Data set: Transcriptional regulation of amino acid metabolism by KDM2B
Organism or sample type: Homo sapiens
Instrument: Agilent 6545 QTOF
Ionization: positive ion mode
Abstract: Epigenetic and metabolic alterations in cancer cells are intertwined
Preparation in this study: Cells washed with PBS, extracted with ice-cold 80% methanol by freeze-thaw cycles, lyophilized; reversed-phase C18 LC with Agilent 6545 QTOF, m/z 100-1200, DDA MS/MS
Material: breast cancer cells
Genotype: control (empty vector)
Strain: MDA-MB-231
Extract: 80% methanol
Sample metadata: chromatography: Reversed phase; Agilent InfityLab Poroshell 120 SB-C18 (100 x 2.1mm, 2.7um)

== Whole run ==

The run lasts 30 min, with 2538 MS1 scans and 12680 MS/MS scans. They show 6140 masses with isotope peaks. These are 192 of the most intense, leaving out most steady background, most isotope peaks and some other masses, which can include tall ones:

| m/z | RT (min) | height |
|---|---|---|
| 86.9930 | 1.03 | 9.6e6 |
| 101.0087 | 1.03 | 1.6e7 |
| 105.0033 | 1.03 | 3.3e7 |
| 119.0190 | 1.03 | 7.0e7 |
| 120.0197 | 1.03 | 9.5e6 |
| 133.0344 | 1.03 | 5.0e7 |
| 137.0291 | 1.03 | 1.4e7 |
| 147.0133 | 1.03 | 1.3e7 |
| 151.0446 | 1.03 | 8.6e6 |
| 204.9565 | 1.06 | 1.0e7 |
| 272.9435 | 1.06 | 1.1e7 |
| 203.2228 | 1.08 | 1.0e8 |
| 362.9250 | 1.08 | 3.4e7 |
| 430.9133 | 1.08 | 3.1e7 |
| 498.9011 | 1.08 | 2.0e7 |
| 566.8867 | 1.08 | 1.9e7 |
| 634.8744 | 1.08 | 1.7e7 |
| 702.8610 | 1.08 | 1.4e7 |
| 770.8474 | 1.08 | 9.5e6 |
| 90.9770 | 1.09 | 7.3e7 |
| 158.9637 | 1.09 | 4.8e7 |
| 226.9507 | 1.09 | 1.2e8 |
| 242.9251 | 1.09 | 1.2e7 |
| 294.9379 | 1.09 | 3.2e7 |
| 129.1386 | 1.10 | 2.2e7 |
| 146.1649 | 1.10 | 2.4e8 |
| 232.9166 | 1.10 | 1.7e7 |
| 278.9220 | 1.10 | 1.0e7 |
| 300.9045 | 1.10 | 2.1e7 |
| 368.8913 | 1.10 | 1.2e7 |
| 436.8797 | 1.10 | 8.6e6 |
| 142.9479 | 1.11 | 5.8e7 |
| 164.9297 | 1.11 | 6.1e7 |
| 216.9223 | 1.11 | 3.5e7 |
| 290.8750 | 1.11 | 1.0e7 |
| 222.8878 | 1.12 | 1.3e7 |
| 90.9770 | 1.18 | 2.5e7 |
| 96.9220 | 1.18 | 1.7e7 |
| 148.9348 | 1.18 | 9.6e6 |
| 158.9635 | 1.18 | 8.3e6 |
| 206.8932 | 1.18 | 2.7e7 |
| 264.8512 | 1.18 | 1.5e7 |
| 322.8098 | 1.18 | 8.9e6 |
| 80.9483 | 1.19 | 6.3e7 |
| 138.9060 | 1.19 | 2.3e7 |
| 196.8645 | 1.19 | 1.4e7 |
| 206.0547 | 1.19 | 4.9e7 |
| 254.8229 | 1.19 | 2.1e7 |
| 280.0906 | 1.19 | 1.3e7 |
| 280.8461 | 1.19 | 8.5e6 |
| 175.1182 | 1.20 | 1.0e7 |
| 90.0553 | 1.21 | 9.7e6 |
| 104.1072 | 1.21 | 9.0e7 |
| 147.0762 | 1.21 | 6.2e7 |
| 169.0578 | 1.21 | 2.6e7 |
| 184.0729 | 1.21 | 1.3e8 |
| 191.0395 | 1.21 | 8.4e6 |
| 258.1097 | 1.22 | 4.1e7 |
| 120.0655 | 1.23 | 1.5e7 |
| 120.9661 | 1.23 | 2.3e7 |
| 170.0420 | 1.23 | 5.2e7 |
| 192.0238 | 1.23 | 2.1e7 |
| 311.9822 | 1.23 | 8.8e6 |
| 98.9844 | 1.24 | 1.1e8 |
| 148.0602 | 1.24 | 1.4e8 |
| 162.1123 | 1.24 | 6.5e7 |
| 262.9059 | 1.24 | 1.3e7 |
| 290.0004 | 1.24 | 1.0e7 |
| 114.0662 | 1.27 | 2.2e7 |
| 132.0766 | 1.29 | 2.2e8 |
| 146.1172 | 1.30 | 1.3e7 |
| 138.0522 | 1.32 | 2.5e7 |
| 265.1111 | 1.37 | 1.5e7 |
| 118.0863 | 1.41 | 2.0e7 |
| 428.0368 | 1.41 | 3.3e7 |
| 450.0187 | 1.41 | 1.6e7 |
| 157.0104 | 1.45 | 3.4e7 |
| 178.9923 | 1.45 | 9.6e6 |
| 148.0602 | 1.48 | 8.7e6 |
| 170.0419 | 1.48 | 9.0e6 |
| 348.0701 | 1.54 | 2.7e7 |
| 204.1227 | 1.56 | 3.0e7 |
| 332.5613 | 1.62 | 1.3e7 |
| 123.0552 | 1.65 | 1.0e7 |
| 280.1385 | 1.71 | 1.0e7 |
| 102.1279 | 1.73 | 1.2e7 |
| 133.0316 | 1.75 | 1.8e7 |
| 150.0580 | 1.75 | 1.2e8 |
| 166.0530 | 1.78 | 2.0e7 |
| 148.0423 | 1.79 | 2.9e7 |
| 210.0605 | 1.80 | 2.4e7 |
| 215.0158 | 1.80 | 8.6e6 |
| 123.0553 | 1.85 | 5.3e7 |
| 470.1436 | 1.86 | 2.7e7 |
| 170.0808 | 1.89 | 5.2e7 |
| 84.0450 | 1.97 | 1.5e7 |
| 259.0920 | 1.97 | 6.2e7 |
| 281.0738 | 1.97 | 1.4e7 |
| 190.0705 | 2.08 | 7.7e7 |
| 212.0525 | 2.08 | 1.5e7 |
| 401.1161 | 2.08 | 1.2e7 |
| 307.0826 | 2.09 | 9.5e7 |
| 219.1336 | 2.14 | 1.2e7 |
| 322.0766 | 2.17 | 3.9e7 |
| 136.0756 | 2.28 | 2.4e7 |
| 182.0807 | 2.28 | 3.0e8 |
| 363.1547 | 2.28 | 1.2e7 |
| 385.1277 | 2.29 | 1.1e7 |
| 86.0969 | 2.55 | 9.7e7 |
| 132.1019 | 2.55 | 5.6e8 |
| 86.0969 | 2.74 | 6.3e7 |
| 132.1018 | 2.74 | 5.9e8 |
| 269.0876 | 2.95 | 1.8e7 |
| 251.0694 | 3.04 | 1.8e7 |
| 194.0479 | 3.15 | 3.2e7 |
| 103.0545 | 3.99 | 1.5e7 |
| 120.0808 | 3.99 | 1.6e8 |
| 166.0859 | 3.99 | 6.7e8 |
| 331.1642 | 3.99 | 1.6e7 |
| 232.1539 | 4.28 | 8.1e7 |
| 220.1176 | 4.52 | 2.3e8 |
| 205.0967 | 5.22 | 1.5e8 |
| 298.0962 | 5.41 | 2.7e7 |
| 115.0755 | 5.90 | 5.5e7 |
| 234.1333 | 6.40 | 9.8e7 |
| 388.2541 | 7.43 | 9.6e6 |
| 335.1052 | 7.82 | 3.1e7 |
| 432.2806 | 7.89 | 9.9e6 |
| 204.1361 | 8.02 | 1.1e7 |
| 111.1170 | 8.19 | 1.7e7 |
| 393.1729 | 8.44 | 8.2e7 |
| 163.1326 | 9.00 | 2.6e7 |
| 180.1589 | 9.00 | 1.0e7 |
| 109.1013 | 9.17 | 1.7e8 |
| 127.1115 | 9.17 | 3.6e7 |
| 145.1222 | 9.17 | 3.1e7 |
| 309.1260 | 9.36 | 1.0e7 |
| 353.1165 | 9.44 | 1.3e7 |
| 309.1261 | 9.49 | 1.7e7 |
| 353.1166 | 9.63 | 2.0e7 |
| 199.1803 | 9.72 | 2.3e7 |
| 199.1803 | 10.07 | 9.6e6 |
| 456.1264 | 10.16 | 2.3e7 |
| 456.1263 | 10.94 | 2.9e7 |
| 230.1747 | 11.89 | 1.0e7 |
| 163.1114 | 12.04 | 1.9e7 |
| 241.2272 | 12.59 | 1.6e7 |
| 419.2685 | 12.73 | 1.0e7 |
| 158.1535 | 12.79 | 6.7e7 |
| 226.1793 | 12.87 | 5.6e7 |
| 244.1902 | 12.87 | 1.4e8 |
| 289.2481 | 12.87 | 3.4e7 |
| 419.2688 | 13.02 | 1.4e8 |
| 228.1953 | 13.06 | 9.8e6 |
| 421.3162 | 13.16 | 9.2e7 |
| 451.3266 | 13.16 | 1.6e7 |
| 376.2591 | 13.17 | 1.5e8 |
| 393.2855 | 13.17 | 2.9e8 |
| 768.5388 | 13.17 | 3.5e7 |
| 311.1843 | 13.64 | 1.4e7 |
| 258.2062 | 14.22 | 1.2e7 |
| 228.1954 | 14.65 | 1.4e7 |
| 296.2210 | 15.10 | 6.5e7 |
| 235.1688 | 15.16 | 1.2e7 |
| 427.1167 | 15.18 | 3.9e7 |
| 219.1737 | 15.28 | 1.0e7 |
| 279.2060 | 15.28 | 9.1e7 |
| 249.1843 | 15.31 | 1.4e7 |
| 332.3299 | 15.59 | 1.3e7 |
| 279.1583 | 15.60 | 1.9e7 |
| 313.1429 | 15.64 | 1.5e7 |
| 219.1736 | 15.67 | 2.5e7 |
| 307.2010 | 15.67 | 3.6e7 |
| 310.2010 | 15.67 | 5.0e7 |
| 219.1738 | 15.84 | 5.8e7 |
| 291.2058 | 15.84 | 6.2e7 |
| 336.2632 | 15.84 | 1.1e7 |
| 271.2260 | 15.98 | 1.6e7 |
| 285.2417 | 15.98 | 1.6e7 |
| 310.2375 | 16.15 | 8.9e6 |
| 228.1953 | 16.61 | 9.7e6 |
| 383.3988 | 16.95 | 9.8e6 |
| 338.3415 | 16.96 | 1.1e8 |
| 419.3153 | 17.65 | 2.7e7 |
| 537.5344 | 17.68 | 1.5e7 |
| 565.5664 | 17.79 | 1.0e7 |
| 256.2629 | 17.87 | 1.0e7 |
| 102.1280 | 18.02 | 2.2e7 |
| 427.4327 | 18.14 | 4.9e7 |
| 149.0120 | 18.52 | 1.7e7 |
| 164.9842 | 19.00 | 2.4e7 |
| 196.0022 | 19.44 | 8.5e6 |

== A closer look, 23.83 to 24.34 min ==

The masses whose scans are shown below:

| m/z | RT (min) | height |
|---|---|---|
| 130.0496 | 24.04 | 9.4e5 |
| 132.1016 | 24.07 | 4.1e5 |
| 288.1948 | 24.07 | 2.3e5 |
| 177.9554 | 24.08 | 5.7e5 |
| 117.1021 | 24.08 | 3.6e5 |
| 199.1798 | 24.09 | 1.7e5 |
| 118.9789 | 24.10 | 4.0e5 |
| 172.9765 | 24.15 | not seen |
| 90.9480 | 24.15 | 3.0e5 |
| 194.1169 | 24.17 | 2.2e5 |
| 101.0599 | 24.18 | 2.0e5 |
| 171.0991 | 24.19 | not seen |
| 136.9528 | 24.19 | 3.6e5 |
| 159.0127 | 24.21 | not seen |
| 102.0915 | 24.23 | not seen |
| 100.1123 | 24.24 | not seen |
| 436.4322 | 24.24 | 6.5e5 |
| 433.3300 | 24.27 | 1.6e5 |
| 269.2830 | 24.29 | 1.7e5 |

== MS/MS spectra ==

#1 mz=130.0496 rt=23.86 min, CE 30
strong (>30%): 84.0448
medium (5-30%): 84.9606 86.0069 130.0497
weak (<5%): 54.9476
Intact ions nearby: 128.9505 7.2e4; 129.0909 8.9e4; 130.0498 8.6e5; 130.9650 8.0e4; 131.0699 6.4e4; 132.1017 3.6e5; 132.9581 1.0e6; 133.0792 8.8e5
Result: Ion formula C5H8NO3+; adduct and structure open. Class: Carboxylic acids and derivatives.
Annotated peaks:
  84.0448: C4H6NO+ (loss of CH2O2)
  130.0497: C5H8NO3+ (precursor)

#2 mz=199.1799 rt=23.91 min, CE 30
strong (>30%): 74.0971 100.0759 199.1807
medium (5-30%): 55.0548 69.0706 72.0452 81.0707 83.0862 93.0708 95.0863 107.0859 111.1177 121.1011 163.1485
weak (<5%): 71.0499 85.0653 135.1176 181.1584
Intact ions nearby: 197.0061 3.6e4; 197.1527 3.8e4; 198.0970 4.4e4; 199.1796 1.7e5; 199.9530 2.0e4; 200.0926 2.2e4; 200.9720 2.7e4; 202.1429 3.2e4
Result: Likely formula C11H22N2O ([M+H]+, ion C11H23N2O+).
Annotated peaks:
  55.0548: C4H7+
  69.0706: C5H9+
  71.0499: C4H7O+
  72.0452: C3H6NO+
  74.0971: C4H12N+
  81.0707: C6H9+
  83.0862: C6H11+
  85.0653: C5H9O+
  93.0708: C7H9+
  95.0863: C7H11+
  100.0759: C5H10NO+ (loss of C6H13N)
  107.0859: C8H11+
  111.1177: C8H15+ (loss of C3H8N2O)
  121.1011: C9H13+
  135.1176: C10H15+
  199.1807: C11H23N2O+ (precursor)
Structure candidates for C11H22N2O [M+H]+, most likely first:
  3-cyclohexyl-1,1-diethylurea, CCN(CC)C(=O)NC1CCCCC1: 27%
  not listed: 73%

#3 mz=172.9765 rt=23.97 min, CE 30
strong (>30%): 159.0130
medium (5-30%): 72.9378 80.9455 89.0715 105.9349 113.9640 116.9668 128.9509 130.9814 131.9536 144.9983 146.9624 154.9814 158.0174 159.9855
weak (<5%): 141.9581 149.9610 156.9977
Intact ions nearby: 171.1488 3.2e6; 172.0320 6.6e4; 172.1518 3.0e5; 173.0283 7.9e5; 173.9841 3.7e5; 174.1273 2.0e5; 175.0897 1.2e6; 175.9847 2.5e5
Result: Likely inorganic or metal-containing ion.

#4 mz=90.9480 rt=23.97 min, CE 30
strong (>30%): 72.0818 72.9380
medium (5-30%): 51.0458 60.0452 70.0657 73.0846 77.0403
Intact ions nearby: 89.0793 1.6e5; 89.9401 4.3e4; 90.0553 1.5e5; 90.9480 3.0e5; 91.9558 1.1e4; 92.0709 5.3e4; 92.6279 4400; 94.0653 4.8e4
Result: Losses from the precursor: H2O to 72.9380.

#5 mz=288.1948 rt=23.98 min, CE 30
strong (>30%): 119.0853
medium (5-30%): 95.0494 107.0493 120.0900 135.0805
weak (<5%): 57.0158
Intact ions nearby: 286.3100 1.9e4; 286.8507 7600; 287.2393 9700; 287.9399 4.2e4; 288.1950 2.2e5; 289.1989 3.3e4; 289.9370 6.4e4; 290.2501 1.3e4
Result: Likely formula C18H22O2 ([M+NH4]+, ion C18H26NO2+). Class: Benzene and substituted derivatives.
Annotated peaks:
  95.0494: C6H7O+
  107.0493: C7H7O+
  119.0853: C9H11+
  135.0805: C9H11O+
Structure candidates for C18H22O2 [M+NH4]+, most likely first:
  Dicumyl peroxide, CC(C)(OOC(C)(C)c1ccccc1)c1ccccc1: 10%
  not listed: 90%

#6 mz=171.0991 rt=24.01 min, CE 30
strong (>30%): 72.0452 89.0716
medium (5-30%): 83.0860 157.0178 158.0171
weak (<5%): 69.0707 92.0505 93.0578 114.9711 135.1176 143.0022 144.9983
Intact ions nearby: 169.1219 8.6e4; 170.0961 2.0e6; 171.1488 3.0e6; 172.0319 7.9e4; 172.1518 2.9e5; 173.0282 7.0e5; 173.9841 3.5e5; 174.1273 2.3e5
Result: Tentative composition C12H12N+. The selected precursor is its M+1 isotope peak.

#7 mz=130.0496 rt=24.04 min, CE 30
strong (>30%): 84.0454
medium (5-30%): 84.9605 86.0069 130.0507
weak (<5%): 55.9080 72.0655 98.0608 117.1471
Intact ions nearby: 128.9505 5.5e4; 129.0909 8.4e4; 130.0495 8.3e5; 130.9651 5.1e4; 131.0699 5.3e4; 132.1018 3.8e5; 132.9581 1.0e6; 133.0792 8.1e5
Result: Ion formula C5H8NO3+; adduct and structure open. Class: Carboxylic acids and derivatives.
Annotated peaks:
  84.0454: C4H6NO+ (loss of CH2O2)
  130.0507: C5H8NO3+ (precursor)

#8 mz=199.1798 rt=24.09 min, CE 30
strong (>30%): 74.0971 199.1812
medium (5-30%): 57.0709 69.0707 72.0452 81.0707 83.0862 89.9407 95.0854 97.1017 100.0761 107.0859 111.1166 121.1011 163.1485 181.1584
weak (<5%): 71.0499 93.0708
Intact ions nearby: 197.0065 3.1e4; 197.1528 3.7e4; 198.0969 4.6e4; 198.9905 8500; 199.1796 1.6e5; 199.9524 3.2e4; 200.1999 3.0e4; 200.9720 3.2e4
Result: Likely formula C11H22N2O ([M+H]+, ion C11H23N2O+). Class: Organic carbonic acids and derivatives.
Annotated peaks:
  57.0709: C4H9+
  69.0707: C5H9+
  71.0499: C4H7O+
  72.0452: C3H6NO+
  74.0971: C4H12N+
  81.0707: C6H9+
  83.0862: C6H11+
  93.0708: C7H9+
  95.0854: C7H11+
  97.1017: C7H13+
  100.0761: C5H10NO+ (loss of C6H13N)
  107.0859: C8H11+
  111.1166: C8H15+ (loss of C3H8N2O)
  121.1011: C9H13+
  199.1812: C11H23N2O+ (precursor)
Structure candidates for C11H22N2O [M+H]+, most likely first:
  3-cyclohexyl-1,1-diethylurea, CCN(CC)C(=O)NC1CCCCC1: 27%
  not listed: 73%

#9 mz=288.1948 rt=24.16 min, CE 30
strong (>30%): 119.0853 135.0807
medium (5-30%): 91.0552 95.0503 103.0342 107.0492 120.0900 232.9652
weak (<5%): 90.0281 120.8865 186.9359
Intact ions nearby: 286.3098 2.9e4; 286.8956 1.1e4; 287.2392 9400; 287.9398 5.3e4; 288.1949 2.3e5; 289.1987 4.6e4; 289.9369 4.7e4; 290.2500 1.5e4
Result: Likely formula C18H22O2 ([M+NH4]+, ion C18H26NO2+).
Annotated peaks:
  91.0552: C7H7+
  95.0503: C6H7O+
  107.0492: C7H7O+
  119.0853: C9H11+
  135.0807: C9H11O+
Structure candidates for C18H22O2 [M+NH4]+, most likely first:
  Dicumyl peroxide, CC(C)(OOC(C)(C)c1ccccc1)c1ccccc1: 10%
  not listed: 90%

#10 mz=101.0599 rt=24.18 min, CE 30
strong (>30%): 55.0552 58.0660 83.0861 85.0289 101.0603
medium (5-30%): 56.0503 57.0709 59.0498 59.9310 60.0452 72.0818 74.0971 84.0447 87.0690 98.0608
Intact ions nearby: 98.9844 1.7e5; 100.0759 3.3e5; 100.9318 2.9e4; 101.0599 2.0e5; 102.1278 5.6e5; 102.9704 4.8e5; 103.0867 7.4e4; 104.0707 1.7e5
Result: Losses from the precursor: C2H2O to 59.0498, CO2 to 57.0709, CH2O2 to 55.0552. Small ions: 85.0289 C4H5O2+, 59.0498 C3H7O+.

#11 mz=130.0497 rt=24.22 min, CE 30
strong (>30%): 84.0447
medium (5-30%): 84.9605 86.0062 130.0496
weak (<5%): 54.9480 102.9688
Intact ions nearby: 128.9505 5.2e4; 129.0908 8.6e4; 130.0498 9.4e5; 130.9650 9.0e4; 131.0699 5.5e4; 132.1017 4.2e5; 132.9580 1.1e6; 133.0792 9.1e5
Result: Ion formula C5H8NO3+; adduct and structure open.
Annotated peaks:
  84.0447: C4H6NO+ (loss of CH2O2)
  130.0496: C5H8NO3+ (precursor)

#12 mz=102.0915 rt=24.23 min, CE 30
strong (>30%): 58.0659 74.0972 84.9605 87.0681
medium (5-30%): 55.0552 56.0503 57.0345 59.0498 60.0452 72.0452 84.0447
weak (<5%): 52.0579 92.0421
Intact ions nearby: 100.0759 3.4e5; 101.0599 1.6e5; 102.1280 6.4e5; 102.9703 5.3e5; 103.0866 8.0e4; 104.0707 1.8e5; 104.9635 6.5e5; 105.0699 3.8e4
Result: Tentative composition C5H12NO+.
Annotated peaks:
  55.0552: C4H7+ (loss of CH5NO)
  56.0503: C3H6N+ (loss of C2H6O)
  57.0345: C3H5O+ (loss of C2H7N)
  58.0659: C3H8N+ (loss of C2H4O)
  59.0498: C3H7O+ (loss of C2H5N)
  60.0452: C2H6NO+ (loss of C3H6)
  72.0452: C3H6NO+ (loss of C2H6)
  74.0972: C4H12N+ (loss of CO)

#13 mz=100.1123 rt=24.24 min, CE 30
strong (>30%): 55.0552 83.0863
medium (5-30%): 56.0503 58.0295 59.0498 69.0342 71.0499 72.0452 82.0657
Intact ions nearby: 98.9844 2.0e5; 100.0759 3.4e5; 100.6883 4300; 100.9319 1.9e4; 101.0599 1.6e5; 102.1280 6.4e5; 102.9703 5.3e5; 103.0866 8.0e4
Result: Likely formula C6H13N ([M+H]+, ion C6H14N+).
Annotated peaks:
  55.0552: C4H7+ (loss of C2H7N)
  56.0503: C3H6N+ (loss of C3H8)
  83.0863: C6H11+ (loss of NH3)
Structure candidates for C6H13N [M+H]+, most likely first:
  Cyclohexylamine, NC1CCCCC1: 43%
  not listed: 57%

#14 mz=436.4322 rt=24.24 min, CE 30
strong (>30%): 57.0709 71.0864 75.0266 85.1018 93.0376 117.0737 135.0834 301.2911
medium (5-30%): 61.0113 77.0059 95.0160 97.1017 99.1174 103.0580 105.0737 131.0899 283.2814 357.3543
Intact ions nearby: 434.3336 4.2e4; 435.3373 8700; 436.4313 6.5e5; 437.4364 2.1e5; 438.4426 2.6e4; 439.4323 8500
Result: Small ions: 99.1174 C7H15+, 97.1017 C7H13+, 85.1018 C6H13+.

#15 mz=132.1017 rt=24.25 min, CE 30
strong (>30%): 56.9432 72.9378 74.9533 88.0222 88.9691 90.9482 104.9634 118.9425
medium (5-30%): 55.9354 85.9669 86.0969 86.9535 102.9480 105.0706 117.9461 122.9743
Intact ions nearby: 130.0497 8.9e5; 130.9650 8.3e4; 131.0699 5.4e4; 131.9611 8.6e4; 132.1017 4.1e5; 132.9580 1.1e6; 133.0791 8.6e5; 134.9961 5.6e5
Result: Ion formula C6H14NO2+; adduct and structure open. Some main peaks are unassigned, so the spectrum may be mixed.

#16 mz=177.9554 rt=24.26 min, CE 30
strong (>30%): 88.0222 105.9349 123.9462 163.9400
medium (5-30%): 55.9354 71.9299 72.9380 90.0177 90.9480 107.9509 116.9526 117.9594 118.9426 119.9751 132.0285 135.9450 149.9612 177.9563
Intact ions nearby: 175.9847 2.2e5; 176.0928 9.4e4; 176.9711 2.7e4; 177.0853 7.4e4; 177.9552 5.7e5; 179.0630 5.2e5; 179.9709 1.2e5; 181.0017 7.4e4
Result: Likely inorganic or metal-containing ion.

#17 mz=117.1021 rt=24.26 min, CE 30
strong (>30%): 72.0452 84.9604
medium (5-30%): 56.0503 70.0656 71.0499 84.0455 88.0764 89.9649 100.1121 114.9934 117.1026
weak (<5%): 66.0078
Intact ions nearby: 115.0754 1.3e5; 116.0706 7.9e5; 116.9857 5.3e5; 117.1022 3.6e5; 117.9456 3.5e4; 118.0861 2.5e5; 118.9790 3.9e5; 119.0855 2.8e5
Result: Likely formula C5H12N2O ([M+H]+, ion C5H13N2O+). The spectrum may be mixed.
Annotated peaks:
  56.0503: C3H6N+ (loss of C2H7NO)
  70.0656: C4H8N+ (loss of CH5NO)
  71.0499: C4H7O+ (loss of CH6N2)
  72.0452: C3H6NO+ (loss of C2H7N)
  88.0764: C4H10NO+ (loss of CH3N)
  117.1026: C5H13N2O+ (precursor)
Structure candidates for C5H12N2O [M+H]+, most likely first:
  Tetramethylurea, CN(C)C(=O)N(C)C: 56%
  not listed: 44%

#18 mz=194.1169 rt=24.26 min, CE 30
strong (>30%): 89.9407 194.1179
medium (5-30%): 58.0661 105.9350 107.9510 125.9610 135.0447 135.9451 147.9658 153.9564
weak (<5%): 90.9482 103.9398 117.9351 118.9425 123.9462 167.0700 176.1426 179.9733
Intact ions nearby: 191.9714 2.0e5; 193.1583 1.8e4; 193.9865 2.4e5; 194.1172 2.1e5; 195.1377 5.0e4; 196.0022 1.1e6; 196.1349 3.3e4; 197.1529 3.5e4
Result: Tentative composition C11H16NO2+. The spectrum may be mixed.

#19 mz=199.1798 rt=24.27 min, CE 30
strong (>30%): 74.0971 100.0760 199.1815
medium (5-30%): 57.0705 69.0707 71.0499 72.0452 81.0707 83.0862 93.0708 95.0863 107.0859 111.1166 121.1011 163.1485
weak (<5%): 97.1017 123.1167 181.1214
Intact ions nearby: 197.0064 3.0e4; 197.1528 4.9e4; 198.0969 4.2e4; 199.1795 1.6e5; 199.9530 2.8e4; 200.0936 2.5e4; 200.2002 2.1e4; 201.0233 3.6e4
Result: Likely formula C11H22N2O ([M+H]+, ion C11H23N2O+). Class: Organic carbonic acids and derivatives.
Annotated peaks:
  57.0705: C4H9+
  69.0707: C5H9+
  71.0499: C4H7O+
  72.0452: C3H6NO+
  74.0971: C4H12N+
  81.0707: C6H9+
  83.0862: C6H11+
  93.0708: C7H9+
  95.0863: C7H11+
  97.1017: C7H13+
  100.0760: C5H10NO+ (loss of C6H13N)
  107.0859: C8H11+
  111.1166: C8H15+ (loss of C3H8N2O)
  121.1011: C9H13+
  123.1167: C9H15+ (loss of C2H8N2O)
  199.1815: C11H23N2O+ (precursor)
Structure candidates for C11H22N2O [M+H]+, most likely first:
  3-cyclohexyl-1,1-diethylurea, CCN(CC)C(=O)NC1CCCCC1: 27%
  not listed: 73%

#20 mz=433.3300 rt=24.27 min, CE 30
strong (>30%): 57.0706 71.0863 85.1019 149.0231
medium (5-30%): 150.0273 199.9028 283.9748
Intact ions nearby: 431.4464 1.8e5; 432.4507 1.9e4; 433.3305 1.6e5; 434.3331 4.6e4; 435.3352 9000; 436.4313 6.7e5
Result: Likely formula C27H44O4 ([M+H]+, ion C27H45O4+).
Annotated peaks:
  57.0706: C4H9+
  71.0863: C5H11+
  85.1019: C6H13+
  149.0231: C8H5O3+
Structure candidates for C27H44O4 [M+H]+, most likely first:
  CC(C)CCCCCCCOC(=O)c1ccccc1C(=O)OCCCCCCC(C)C: 14%
  2-O-decyl 1-O-nonyl benzene-1,2-dicarboxylate, CCCCCCCCCCOC(=O)c1ccccc1C(=O)OCCCCCCCCC: 9%
  not listed: 77%

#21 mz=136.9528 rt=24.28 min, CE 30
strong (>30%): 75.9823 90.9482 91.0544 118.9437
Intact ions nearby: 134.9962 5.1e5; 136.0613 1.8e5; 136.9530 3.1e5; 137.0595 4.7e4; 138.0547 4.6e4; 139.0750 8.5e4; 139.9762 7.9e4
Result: Likely inorganic or metal-containing ion.

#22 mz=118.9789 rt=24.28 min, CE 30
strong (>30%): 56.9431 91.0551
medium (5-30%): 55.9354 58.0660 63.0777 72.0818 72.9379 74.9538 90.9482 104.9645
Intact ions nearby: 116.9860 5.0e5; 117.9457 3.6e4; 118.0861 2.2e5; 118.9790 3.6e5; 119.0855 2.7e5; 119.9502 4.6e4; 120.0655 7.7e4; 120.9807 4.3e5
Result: Likely inorganic or metal-containing ion.

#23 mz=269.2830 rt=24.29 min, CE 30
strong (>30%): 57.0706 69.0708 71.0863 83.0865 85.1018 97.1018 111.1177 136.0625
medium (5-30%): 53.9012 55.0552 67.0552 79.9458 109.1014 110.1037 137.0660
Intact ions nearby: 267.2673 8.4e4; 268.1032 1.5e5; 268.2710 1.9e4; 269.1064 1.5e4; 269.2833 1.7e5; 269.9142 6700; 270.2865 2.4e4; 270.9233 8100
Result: Tentatively the lipid FOH 18:1 (C18H36O, [M+H]+).
Annotated peaks:
  55.0552: C4H7+
  57.0706: C4H9+
  67.0552: C5H7+
  69.0708: C5H9+
  71.0863: C5H11+
  83.0865: C6H11+
  85.1018: C6H13+
  97.1018: C7H13+
  109.1014: C8H13+
  111.1177: C8H15+

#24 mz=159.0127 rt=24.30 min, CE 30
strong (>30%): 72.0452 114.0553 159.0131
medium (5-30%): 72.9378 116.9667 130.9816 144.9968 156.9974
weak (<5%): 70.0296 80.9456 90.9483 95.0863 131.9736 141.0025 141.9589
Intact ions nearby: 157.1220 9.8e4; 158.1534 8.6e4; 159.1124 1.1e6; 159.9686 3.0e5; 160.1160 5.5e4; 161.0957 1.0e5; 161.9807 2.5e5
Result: Likely inorganic or metal-containing ion. This scan alone may not settle the call.

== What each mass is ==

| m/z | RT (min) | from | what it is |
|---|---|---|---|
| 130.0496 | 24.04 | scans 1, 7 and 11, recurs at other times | C5H8NO3+ (perhaps background, or a peak's tail) |
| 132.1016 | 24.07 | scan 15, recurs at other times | probably C6H14NO2+ (the spectrum may be mixed) (perhaps background, or a peak's tail) |
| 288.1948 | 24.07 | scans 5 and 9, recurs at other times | probably C18H22O2 [M+NH4]+ (perhaps background, or a peak's tail) |
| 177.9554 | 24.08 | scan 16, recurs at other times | probably an inorganic or metal-containing ion (perhaps background, or a peak's tail) |
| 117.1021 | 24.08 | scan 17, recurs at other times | probably C5H12N2O [M+H]+ (the spectrum may be mixed) (perhaps background, or a peak's tail) |
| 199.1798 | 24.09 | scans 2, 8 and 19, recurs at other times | probably C11H22N2O [M+H]+ (perhaps background, or a peak's tail) |
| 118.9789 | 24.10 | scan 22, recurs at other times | probably an inorganic or metal-containing ion (perhaps background, or a peak's tail) |
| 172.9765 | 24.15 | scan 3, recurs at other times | probably an inorganic or metal-containing ion (not in the survey scan, so doubtful) (perhaps background, or a peak's tail) |
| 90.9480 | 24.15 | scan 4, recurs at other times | unassigned (perhaps background, or a peak's tail) |
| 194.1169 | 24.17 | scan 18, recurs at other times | tentatively C11H16NO2+ (the spectrum may be mixed) (perhaps background, or a peak's tail) |
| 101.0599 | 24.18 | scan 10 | unassigned |
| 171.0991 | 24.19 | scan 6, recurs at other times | perhaps an isotope peak of C12H12N+ (not in the survey scan, so doubtful) (perhaps background, or a peak's tail) |
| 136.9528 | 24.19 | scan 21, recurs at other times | probably an inorganic or metal-containing ion (perhaps background, or a peak's tail) |
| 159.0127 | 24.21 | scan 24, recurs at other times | probably an inorganic or metal-containing ion (not in the survey scan, so doubtful) (perhaps background, or a peak's tail) |
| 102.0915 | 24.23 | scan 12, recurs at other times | tentatively C5H12NO+ (not in the survey scan, so doubtful) (perhaps background, or a peak's tail) |
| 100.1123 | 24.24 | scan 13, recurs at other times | probably C6H13N [M+H]+ (not in the survey scan, so doubtful) (perhaps background, or a peak's tail) |
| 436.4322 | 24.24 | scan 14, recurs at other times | unassigned (perhaps background, or a peak's tail) |
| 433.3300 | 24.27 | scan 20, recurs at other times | probably C27H44O4 [M+H]+ (perhaps background, or a peak's tail) |
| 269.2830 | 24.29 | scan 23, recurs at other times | tentatively FOH 18:1, C18H36O [M+H]+ (perhaps background, or a peak's tail) |